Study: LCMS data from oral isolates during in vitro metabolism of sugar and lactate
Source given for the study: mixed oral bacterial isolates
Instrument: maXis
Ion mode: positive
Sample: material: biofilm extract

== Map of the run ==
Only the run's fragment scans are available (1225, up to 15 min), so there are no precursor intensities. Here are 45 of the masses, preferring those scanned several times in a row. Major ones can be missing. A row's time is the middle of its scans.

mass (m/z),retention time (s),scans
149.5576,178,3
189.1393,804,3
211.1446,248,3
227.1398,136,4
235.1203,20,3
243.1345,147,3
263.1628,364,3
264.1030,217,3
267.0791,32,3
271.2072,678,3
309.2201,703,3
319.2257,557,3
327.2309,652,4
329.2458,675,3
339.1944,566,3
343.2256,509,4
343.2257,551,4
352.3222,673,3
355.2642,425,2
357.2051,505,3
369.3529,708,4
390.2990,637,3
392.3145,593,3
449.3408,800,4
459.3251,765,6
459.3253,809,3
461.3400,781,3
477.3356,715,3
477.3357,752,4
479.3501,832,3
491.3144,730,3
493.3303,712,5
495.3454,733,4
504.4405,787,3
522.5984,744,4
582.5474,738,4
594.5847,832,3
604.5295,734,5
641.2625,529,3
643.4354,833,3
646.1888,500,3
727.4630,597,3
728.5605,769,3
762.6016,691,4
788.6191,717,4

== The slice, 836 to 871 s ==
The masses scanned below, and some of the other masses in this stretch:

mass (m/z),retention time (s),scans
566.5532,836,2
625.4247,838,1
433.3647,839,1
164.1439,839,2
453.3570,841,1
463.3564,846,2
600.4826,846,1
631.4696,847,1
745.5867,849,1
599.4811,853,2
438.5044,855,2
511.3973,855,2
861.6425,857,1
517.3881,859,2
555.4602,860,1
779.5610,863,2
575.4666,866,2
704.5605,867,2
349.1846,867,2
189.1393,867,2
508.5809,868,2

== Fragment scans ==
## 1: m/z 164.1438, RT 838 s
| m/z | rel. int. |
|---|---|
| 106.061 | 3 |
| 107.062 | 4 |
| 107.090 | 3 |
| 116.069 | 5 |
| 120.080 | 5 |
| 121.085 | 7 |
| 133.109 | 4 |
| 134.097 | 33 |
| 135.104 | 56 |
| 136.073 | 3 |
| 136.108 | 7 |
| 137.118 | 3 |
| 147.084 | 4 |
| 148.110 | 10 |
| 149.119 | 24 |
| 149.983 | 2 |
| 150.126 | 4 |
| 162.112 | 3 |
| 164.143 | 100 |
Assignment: C11H18N+; most likely C11H17N as [M+H]+. No structure assigned. (p = 0.95).
Fragment ions: m/z 120.080 C8H10N+; m/z 134.097 C9H12N+; m/z 148.110 C10H14N+; m/z 150.126 C10H16N+; m/z 164.143 C11H18N+ precursor

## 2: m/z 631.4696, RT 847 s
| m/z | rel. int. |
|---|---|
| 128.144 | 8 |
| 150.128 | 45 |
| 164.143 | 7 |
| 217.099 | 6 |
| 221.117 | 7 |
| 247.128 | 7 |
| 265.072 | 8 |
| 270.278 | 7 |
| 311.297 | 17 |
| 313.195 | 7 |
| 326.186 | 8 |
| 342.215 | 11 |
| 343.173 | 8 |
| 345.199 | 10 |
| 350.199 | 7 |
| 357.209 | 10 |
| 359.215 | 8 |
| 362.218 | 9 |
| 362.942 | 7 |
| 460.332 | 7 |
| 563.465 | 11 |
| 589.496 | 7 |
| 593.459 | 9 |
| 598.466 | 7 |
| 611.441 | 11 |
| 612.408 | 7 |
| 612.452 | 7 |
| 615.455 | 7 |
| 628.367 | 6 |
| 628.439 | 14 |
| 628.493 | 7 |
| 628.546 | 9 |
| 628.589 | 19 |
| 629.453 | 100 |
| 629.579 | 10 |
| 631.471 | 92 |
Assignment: By mass alone: 150.128 C10H16N+, 128.144 C8H18N+.

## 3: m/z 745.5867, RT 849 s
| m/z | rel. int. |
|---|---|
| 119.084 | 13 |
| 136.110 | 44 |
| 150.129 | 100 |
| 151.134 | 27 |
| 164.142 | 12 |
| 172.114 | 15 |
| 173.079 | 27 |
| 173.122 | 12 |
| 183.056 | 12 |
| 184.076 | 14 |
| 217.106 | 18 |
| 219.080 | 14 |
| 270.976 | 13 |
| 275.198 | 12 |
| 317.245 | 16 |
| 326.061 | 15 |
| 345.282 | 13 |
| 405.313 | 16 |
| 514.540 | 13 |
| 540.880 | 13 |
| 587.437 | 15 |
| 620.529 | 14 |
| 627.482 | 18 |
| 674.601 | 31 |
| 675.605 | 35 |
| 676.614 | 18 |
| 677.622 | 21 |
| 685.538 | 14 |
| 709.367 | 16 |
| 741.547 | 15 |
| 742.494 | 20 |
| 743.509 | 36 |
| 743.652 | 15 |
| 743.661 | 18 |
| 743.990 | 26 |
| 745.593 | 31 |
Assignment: By mass alone: 150.129 C10H16N+.

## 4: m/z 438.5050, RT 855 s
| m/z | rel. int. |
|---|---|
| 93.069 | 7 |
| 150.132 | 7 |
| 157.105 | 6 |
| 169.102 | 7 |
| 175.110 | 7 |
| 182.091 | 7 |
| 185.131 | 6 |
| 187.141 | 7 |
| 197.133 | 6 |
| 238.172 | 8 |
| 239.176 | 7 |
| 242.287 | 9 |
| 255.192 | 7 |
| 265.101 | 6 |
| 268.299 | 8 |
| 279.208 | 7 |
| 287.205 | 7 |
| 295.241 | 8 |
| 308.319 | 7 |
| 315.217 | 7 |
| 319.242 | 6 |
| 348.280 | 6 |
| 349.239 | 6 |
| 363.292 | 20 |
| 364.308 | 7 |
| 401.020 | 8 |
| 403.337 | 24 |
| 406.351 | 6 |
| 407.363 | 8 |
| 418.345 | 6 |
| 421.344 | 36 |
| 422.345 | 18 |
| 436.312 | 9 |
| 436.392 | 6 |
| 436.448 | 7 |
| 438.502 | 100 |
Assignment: Tentative composition C30H64N+. A better scan would help confirm this.

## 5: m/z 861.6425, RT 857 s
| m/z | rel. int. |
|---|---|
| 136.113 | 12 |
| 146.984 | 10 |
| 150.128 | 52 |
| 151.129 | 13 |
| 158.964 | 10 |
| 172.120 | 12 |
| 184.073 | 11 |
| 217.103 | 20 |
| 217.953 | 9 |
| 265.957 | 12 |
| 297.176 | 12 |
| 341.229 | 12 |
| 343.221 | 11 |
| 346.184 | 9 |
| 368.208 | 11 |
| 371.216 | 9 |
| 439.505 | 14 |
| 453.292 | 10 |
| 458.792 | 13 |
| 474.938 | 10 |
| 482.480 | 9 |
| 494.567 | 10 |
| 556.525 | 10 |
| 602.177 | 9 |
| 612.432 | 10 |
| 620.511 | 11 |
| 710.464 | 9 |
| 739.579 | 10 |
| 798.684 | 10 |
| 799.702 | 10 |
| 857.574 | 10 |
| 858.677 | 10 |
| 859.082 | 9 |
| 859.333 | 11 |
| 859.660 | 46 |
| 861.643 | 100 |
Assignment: By mass alone: 150.128 C10H16N+, 136.113 C9H14N+.

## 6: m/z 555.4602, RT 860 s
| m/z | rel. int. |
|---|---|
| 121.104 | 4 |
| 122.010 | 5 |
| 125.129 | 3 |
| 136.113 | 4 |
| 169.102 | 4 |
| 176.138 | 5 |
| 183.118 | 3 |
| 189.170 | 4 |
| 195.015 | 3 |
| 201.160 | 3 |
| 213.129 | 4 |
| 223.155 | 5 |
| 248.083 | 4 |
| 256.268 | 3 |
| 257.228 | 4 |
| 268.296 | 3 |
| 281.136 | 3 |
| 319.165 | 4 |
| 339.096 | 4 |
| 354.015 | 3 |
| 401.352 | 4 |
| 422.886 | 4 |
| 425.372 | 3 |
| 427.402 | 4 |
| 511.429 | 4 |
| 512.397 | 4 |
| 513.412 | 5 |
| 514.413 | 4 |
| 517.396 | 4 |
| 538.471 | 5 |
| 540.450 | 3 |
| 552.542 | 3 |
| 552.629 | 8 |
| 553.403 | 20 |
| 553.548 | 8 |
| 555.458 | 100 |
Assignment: Precursor loses C3H6 to 513.412. By mass alone: 136.113 C9H14N+.

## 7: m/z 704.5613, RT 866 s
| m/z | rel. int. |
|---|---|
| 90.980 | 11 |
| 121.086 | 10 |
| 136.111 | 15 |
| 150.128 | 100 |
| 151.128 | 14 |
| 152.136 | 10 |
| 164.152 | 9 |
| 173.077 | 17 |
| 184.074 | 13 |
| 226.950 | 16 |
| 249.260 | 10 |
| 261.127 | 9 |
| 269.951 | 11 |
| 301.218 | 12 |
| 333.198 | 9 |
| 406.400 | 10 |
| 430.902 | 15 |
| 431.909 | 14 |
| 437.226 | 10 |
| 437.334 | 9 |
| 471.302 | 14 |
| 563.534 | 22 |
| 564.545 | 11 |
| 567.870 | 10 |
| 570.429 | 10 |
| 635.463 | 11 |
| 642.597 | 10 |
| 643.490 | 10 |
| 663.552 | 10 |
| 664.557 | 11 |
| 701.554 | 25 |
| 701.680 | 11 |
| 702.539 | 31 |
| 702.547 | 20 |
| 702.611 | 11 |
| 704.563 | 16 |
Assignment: Tentative composition C39H79NO7P+. A better scan would help confirm this.

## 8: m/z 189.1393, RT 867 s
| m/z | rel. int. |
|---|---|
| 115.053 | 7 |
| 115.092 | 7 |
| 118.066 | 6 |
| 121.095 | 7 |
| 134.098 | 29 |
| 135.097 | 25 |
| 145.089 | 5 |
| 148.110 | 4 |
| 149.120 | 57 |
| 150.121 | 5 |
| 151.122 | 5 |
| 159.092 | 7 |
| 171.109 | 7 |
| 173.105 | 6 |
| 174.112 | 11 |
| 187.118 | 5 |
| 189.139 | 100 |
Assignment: Ion formula C12H17N2+; adduct and structure open. A better scan would help confirm this. (p = 0.97).
Fragment ions: m/z 115.053 C9H7+; m/z 118.066 C8H8N+; m/z 134.098 C9H12N+; m/z 148.110 C10H14N+; m/z 159.092 C10H11N2+; m/z 173.105 C11H13N2+; m/z 189.139 C12H17N2+ precursor

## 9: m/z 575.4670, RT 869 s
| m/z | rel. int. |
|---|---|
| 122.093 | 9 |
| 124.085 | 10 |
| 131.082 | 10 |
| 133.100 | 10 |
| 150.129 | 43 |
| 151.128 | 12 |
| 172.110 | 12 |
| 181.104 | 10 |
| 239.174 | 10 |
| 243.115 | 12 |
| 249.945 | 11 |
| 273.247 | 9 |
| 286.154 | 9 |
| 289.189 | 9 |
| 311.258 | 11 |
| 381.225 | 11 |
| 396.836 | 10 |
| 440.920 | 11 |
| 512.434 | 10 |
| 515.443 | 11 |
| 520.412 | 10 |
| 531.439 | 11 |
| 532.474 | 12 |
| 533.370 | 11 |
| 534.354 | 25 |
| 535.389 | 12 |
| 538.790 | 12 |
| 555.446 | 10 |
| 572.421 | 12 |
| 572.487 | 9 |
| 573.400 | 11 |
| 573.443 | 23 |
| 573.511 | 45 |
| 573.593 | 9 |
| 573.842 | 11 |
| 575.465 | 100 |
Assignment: Precursor loses C2H4O2 to 515.443. By mass alone: 150.129 C10H16N+.

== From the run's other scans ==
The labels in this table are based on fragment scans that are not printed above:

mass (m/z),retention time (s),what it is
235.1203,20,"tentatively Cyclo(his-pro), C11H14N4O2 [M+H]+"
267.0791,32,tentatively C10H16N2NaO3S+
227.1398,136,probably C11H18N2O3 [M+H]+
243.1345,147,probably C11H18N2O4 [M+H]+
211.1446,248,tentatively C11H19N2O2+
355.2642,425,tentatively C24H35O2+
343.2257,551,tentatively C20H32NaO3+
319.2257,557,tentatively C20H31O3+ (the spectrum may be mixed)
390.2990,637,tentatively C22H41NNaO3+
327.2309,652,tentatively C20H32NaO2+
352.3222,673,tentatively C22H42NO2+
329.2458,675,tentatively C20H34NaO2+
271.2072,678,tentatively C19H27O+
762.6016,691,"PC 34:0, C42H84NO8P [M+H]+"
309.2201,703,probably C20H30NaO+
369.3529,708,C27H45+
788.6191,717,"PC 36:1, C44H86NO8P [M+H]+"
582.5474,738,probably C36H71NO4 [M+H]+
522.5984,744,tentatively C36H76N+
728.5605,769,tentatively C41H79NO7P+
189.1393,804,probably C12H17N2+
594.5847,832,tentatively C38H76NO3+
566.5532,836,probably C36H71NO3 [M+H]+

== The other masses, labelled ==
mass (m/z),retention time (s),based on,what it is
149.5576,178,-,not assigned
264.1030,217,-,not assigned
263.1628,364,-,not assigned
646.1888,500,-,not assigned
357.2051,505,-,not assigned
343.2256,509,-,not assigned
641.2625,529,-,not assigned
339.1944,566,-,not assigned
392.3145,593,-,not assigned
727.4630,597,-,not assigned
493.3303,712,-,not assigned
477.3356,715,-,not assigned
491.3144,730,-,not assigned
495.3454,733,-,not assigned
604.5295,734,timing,probably [M+Na]+ of the molecule that gives 582.5474 (C36H71NO4)
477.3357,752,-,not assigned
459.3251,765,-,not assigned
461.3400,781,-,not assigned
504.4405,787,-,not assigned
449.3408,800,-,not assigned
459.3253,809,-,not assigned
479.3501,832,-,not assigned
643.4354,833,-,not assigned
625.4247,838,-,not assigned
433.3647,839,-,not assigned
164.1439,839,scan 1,probably C11H17N [M+H]+
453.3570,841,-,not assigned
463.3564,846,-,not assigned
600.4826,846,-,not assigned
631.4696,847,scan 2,not assigned
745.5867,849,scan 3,not assigned
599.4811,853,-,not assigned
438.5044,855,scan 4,tentatively C30H64N+
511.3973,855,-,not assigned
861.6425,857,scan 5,not assigned
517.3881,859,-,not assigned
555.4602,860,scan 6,not assigned
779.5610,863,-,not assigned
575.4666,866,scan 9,not assigned
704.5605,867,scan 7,tentatively C39H79NO7P+
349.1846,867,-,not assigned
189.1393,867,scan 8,probably C12H17N2+
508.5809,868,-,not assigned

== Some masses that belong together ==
- At 738 s, 2 masses probably come from one molecule, C36H71NO4: 582.5474 [M+H]+ and 604.5295 [M+Na]+.